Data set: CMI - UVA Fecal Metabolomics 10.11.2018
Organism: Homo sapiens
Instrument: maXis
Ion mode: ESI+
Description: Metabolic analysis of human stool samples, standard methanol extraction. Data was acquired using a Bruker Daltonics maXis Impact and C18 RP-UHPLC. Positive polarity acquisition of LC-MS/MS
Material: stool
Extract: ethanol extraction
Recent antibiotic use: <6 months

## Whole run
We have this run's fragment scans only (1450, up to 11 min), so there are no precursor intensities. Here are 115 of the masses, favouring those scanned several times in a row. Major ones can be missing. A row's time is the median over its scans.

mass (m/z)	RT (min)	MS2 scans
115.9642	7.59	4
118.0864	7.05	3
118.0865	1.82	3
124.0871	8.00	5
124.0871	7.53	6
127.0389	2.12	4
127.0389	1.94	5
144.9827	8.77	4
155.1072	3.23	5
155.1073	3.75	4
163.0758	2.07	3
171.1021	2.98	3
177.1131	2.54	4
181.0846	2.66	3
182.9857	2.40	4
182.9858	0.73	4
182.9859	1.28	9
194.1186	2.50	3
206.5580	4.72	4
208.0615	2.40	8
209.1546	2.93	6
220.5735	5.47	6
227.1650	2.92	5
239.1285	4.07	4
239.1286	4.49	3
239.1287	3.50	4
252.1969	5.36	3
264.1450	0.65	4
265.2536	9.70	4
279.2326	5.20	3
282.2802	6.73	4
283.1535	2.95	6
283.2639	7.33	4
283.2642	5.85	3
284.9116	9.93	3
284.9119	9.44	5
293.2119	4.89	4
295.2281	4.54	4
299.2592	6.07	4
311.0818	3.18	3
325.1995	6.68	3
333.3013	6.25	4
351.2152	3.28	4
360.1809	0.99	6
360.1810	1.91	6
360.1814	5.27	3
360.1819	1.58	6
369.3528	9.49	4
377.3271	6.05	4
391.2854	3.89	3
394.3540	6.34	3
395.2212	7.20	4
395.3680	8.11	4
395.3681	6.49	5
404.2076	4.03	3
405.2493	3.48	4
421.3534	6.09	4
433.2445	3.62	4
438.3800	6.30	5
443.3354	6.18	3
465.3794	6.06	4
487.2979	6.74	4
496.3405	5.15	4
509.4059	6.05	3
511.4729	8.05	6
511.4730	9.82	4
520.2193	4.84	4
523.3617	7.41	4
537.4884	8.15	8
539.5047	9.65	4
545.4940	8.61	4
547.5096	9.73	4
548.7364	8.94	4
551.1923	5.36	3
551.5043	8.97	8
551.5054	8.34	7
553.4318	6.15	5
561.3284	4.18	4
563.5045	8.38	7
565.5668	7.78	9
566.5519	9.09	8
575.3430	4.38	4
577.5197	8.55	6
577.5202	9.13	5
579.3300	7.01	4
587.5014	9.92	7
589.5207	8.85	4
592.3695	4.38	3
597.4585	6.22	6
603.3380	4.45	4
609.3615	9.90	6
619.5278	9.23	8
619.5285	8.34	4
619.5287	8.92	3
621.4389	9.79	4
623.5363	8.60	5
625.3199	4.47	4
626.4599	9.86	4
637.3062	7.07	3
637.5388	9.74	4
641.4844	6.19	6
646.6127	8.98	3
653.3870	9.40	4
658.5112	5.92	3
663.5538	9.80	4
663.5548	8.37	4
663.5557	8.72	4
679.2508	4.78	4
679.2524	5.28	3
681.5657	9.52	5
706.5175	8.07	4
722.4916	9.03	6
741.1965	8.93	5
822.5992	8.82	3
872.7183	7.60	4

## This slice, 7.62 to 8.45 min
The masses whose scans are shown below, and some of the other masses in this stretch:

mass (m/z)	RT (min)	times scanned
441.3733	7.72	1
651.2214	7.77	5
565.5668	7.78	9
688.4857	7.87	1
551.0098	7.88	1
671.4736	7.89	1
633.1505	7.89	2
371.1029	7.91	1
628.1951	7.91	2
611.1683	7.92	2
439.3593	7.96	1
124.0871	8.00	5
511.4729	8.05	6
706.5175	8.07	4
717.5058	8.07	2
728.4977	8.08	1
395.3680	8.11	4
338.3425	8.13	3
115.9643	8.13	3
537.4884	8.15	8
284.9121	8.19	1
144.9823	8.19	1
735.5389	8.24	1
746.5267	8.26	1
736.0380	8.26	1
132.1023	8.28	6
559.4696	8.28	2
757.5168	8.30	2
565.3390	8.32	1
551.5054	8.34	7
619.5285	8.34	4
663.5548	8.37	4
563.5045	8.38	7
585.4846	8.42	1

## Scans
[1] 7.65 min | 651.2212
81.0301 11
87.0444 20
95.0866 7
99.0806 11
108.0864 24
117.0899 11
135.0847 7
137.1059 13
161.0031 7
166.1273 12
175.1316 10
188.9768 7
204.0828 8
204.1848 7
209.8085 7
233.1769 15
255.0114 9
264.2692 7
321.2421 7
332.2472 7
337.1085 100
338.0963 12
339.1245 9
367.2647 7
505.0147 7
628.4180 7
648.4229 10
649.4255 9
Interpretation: Best ion formula, uncertain: C36H36NaO10+. Confidence 0.61.
Fragment ions: m/z 339.1245 C20H19O5+; m/z 337.1085 C20H17O5+; m/z 255.0114 C8H8NaO8+; m/z 99.0806 C6H11O+; m/z 95.0866 C7H11+; m/z 87.0444 C4H7O2+

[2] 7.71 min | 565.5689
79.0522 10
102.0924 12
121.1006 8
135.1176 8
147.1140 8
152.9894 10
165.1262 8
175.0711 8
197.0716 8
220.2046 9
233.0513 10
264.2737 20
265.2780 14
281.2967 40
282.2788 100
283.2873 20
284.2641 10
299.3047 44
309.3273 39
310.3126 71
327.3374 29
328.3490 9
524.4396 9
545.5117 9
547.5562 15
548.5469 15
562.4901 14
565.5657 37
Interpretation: Best ion formula, uncertain: C36H73N2O2+. Confidence 0.90.
Chance of each structure for C36H72N2O2 [M+H]+: N-[2-(hexadecanoylamino)ethyl]octadecanamide, CCCCCCCCCCCCCCCCCC(=O)NCCNC(=O)CCCCCCCCCCCCCCC, p=0.28; N-[4-(hexadecanoylamino)butyl]hexadecanamide, CCCCCCCCCCCCCCCC(=O)NCCCCNC(=O)CCCCCCCCCCCCCCC, p=0.06; not listed, p=0.66
Fragment ions: m/z 565.5657 C36H73N2O2+ (precursor); m/z 547.5562 C36H71N2O+ (H2O lost); m/z 327.3374 C20H43N2O+; m/z 309.3273 C20H41N2+; m/z 282.2788 C18H36NO+; m/z 281.2967 C18H37N2+; m/z 147.1140 C6H15N2O2+; m/z 135.1176 C10H15+; m/z 121.1006 C9H13+; m/z 102.0924 C5H12NO+

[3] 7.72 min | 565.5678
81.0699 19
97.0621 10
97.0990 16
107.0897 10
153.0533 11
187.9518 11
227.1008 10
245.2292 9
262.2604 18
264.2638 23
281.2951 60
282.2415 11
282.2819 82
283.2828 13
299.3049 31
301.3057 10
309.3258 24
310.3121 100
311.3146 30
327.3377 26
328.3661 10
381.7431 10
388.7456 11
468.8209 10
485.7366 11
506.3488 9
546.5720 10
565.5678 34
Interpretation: Best ion formula, uncertain: C36H73N2O2+.

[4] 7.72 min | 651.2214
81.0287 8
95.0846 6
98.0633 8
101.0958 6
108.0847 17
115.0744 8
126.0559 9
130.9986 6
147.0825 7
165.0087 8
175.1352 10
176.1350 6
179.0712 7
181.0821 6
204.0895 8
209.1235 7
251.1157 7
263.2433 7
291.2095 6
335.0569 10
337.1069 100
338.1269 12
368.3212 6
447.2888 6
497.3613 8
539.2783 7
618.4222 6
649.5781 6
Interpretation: Best ion formula, uncertain: C36H36NaO10+. A better scan would help confirm this. Confidence 0.79.
Fragment ions: m/z 337.1069 C20H17O5+; m/z 335.0569 C19H11O6+; m/z 179.0712 C10H11O3+; m/z 130.9986 C4H3O5+; m/z 101.0958 C6H13O+

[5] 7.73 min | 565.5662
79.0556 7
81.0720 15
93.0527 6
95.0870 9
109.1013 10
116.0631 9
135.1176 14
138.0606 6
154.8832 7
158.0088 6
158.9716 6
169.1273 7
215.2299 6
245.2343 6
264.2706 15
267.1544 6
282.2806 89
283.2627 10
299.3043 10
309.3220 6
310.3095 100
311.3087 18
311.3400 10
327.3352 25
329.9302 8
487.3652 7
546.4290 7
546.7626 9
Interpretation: Best ion formula, uncertain: C36H73N2O2+. A better scan would help confirm this.

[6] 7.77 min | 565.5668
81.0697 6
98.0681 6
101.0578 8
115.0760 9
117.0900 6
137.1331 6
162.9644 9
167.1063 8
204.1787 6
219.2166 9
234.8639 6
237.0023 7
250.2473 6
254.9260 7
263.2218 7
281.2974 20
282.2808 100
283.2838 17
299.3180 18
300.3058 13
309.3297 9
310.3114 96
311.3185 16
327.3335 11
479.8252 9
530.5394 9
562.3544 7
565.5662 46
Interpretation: Tentatively N-[2-(hexadecanoylamino)ethyl]octadecanamide, CCCCCCCCCCCCCCCCCC(=O)NCCNC(=O)CCCCCCCCCCCCCCC or a related isomer (C36H72N2O2, [M+H]+). A better scan would help confirm this. Confidence 0.67.
Fragment ions: m/z 565.5662 C36H73N2O2+ (precursor); m/z 310.3114 C20H40NO+; m/z 282.2808 C18H36NO+; m/z 167.1063 C10H15O2+; m/z 137.1331 C10H17+; m/z 115.0760 C6H11O2+; m/z 81.0697 C6H9+

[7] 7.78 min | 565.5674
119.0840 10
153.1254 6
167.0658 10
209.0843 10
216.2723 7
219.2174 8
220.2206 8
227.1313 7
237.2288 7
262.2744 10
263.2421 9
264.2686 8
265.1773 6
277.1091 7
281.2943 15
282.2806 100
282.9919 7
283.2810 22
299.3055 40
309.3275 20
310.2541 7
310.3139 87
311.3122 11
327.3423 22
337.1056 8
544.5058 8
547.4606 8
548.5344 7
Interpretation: C36H73N2O2+; most likely C36H72N2O2 as [M+H]+. No structure assigned.

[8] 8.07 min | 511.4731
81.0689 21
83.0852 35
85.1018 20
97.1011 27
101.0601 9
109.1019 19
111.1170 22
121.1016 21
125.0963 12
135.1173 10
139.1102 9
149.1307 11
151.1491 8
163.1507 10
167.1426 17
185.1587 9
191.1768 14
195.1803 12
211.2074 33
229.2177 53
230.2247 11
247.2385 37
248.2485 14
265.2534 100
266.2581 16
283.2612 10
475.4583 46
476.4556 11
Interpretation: Ion formula C32H63O4+; adduct and structure open. Confidence 1.00. Likely class: Fatty Acyls.
Fragment ions: m/z 265.2534 C18H33O+; m/z 167.1426 C11H19O+; m/z 151.1491 C11H19+; m/z 135.1173 C10H15+; m/z 125.0963 C8H13O+; m/z 121.1016 C9H13+; m/z 111.1170 C8H15+; m/z 109.1019 C8H13+; m/z 101.0601 C5H9O2+; m/z 97.1011 C7H13+; m/z 85.1018 C6H13+; m/z 83.0852 C6H11+

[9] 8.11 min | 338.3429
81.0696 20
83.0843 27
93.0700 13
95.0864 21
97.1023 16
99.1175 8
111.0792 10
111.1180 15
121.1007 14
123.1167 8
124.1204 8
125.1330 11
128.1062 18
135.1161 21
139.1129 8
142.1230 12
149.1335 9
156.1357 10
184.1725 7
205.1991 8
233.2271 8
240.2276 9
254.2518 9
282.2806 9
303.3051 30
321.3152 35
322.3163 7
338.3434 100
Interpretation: C22H44NO+; most likely C22H43NO as [M+H]+. No structure assigned. Confidence 0.94. Likely class: Fatty Acyls.
Fragment ions: m/z 338.3434 C22H44NO+ (precursor); m/z 321.3152 C22H41O+ (NH3 lost); m/z 303.3051 C22H39+ (H2O + NH3 lost); m/z 282.2806 C18H36NO+ (C4H8 lost); m/z 149.1335 C11H17+; m/z 142.1230 C8H16NO+; m/z 139.1129 C9H15O+; m/z 135.1161 C10H15+; m/z 128.1062 C7H14NO+; m/z 125.1330 C9H17+; m/z 123.1167 C9H15+; m/z 121.1007 C9H13+; m/z 111.1180 C8H15+; m/z 99.1175 C7H15+; m/z 97.1023 C7H13+; m/z 95.0864 C7H11+; m/z 93.0700 C7H9+; m/z 81.0696 C6H9+

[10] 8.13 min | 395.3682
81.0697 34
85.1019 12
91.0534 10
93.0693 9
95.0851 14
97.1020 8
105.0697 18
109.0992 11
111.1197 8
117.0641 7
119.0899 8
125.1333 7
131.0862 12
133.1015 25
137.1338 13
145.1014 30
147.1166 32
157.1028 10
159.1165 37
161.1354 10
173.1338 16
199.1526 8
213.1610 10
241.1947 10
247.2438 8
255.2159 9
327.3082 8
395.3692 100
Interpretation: Best ion formula, uncertain: C29H47+. Confidence 0.88. Likely class: Steroids and steroid derivatives.
Chance of each structure: Ikshusterol, CCC(CCC(C)C1CCC2C3C(O)C=C4CC(O)CCC4(C)C3CCC12C)C(C)C as [M+H-2H2O]+, p=0.19; Stigmast-4-ene-3,6-diol, CCC(CCC(C)C1CCC2C3CC(O)C4=CC(O)CCC4(C)C3CCC12C)C(C)C as [M+H-2H2O]+, p=0.04; CCC(CCC(C)C1CCC2C3C=CC4=CC=CCC4(C)C3CCC12C)C(C)C as [M+H]+, p=0.04; not listed, p=0.73
Fragment ions: m/z 395.3692 C29H47+ (precursor); m/z 241.1947 C18H25+; m/z 159.1165 C12H15+; m/z 147.1166 C11H15+; m/z 145.1014 C11H13+; m/z 133.1015 C10H13+; m/z 131.0862 C10H11+; m/z 125.1333 C9H17+; m/z 105.0697 C8H9+; m/z 97.1020 C7H13+; m/z 95.0851 C7H11+; m/z 93.0693 C7H9+; m/z 91.0534 C7H7+; m/z 85.1019 C6H13+; m/z 81.0697 C6H9+

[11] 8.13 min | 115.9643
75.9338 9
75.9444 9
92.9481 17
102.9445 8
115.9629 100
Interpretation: Likely inorganic or metal-containing ion. Confidence 0.65.

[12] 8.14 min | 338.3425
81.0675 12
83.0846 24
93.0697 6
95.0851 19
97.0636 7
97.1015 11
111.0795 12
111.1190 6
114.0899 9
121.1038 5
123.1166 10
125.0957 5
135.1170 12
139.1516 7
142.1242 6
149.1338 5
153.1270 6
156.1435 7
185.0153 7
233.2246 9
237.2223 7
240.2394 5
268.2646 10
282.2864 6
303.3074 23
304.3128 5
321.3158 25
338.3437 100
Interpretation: Likely the lipid FA 22:1 amide (C22H43NO, [M+H]+).

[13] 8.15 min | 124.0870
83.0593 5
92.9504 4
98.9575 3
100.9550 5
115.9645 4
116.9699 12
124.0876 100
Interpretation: Ion formula C6H10N3+; adduct and structure open. A better scan would help confirm this.

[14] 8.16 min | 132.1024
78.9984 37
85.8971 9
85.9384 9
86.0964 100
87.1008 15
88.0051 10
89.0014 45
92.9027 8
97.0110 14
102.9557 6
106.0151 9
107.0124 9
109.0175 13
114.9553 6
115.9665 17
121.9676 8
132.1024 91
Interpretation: Ion formula C6H14NO2+; adduct and structure open. A better scan would help confirm this.

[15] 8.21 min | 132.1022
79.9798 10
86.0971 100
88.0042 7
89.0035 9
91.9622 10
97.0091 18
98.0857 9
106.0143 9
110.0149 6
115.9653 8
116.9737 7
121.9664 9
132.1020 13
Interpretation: C6H14NO2+; most likely C6H13NO2 as [M+H]+. No structure assigned. Confidence 0.86. Likely class: Carboxylic acids and derivatives.
Chance of each structure for C6H13NO2 [M+H]+: Leucine, CC(C)CC(N)C(=O)O, p=0.29; Isoleucine, CCC(C)C(N)C(=O)O, p=0.04; not listed, p=0.67
Fragment ions: m/z 132.1020 C6H14NO2+ (precursor); m/z 86.0971 C5H12N+ (CH2O2 lost)

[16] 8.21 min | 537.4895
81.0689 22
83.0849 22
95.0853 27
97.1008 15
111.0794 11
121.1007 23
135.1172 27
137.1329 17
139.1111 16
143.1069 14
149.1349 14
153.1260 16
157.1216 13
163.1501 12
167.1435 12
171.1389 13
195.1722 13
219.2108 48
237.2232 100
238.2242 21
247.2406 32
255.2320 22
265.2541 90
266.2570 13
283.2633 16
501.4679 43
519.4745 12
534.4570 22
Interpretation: Ion formula C34H65O4+; adduct and structure open. Confidence 1.00.
Fragment ions: m/z 501.4679 C34H61O2+ (2 H2O lost); m/z 283.2633 C18H35O2+; m/z 265.2541 C18H33O+; m/z 255.2320 C16H31O2+; m/z 219.2108 C16H27+; m/z 171.1389 C10H19O2+; m/z 167.1435 C11H19O+; m/z 143.1069 C8H15O2+; m/z 139.1111 C9H15O+; m/z 137.1329 C10H17+; m/z 135.1172 C10H15+; m/z 121.1007 C9H13+; m/z 97.1008 C7H13+; m/z 95.0853 C7H11+; m/z 83.0849 C6H11+

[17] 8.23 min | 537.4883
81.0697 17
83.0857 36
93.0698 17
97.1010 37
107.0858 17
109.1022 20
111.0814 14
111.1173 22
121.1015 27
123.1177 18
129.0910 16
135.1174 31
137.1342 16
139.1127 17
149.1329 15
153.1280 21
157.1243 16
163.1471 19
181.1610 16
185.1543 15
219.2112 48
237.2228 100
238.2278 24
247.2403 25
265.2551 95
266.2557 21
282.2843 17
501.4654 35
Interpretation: Ion formula C34H65O4+; adduct and structure open.

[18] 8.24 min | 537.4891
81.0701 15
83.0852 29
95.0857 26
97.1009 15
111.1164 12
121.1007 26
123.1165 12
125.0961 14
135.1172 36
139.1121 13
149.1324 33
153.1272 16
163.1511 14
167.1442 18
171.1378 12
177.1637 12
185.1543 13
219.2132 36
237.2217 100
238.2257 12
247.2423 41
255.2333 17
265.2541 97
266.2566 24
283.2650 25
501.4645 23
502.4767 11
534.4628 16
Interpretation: Ion formula C34H65O4+; adduct and structure open. Confidence 1.00. Likely class: Fatty Acyls.
Fragment ions: m/z 502.4767 C34H62O2+•; m/z 265.2541 C18H33O+; m/z 255.2333 C16H31O2+; m/z 247.2423 C18H31+; m/z 237.2217 C16H29O+; m/z 185.1543 C11H21O2+; m/z 177.1637 C13H21+; m/z 171.1378 C10H19O2+; m/z 167.1442 C11H19O+; m/z 153.1272 C10H17O+; m/z 149.1324 C11H17+; m/z 139.1121 C9H15O+; m/z 135.1172 C10H15+; m/z 125.0961 C8H13O+; m/z 123.1165 C9H15+; m/z 121.1007 C9H13+; m/z 111.1164 C8H15+; m/z 97.1009 C7H13+; m/z 95.0857 C7H11+; m/z 83.0852 C6H11+; m/z 81.0701 C6H9+

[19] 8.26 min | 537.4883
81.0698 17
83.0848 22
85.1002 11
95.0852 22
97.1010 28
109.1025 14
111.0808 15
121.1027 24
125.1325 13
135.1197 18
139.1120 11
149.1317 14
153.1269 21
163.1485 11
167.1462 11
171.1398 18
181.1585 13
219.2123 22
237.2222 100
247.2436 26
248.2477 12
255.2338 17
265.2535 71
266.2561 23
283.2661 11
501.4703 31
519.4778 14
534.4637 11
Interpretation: Ion formula C34H65O4+; adduct and structure open. Confidence 1.00. Likely class: Fatty Acyls.
Fragment ions: m/z 519.4778 C34H63O3+ (H2O lost); m/z 265.2535 C18H33O+; m/z 237.2222 C16H29O+; m/z 181.1585 C12H21O+; m/z 163.1485 C12H19+; m/z 153.1269 C10H17O+; m/z 139.1120 C9H15O+; m/z 125.1325 C9H17+; m/z 111.0808 C7H11O+; m/z 97.1010 C7H13+; m/z 95.0852 C7H11+; m/z 83.0848 C6H11+; m/z 81.0698 C6H9+

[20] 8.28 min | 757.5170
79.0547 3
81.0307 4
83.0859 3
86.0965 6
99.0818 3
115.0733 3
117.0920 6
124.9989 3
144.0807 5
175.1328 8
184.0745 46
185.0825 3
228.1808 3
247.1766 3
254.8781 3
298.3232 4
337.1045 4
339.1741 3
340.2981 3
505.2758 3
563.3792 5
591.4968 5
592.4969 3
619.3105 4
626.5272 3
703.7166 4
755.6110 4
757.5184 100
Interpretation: By mass alone: 144.0807 C10H10N+, 86.0965 C5H12N+, 83.0859 C6H11+, 79.0547 C6H7+. Formula: undetermined. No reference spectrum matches.

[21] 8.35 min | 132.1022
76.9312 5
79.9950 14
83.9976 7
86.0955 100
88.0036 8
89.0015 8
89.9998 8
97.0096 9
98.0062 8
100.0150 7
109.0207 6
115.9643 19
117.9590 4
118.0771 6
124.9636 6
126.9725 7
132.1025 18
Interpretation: Ion formula C6H14NO2+; adduct and structure open. A better scan would help confirm this.

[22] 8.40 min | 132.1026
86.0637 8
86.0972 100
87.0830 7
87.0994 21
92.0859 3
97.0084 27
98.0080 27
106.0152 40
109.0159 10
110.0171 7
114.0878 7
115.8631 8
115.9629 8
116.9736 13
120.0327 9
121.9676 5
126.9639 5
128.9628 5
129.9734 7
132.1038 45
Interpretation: Ion formula C6H14NO2+; adduct and structure open. A better scan would help confirm this.

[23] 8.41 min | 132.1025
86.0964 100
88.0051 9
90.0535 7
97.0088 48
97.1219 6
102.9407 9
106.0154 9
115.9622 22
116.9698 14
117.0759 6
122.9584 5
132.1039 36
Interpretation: Tentatively Leucine, CC(C)CC(N)C(=O)O or a related isomer (C6H13NO2, [M+H]+). Confidence 0.51. Likely class: Carboxylic acids and derivatives.
Fragment ions: m/z 86.0964 C5H12N+ (CH2O2 lost)

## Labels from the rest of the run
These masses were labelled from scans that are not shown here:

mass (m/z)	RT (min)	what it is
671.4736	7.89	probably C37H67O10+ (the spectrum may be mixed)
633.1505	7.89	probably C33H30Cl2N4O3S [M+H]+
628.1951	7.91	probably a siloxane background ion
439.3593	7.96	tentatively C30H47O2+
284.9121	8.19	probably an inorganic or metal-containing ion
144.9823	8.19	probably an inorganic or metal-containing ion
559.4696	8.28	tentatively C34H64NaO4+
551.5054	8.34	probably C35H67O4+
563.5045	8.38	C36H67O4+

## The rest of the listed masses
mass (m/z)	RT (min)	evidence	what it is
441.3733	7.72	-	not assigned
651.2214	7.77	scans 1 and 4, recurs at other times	tentatively C36H36NaO10+ (perhaps background, or a peak's tail)
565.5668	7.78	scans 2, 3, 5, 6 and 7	tentatively N-[2-(hexadecanoylamino)ethyl]octadecanamide or an isomer, C36H72N2O2 [M+H]+, usually a lab contaminant
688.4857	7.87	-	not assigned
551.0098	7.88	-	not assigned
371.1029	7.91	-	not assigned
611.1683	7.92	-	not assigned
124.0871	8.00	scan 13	probably C6H10N3+
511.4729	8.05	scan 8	C32H63O4+
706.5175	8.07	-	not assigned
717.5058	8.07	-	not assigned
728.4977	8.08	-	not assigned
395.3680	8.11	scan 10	tentatively C29H47+
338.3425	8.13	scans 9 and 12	likely FA 22:1 amide, C22H43NO [M+H]+, usually a lab contaminant
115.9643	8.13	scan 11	probably an inorganic or metal-containing ion
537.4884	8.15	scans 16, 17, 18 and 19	C34H65O4+
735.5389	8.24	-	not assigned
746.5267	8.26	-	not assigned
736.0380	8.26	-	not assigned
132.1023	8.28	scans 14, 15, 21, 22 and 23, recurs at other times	tentatively Leucine or an isomer, C6H13NO2 [M+H]+ (perhaps background, or a peak's tail)
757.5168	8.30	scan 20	not assigned
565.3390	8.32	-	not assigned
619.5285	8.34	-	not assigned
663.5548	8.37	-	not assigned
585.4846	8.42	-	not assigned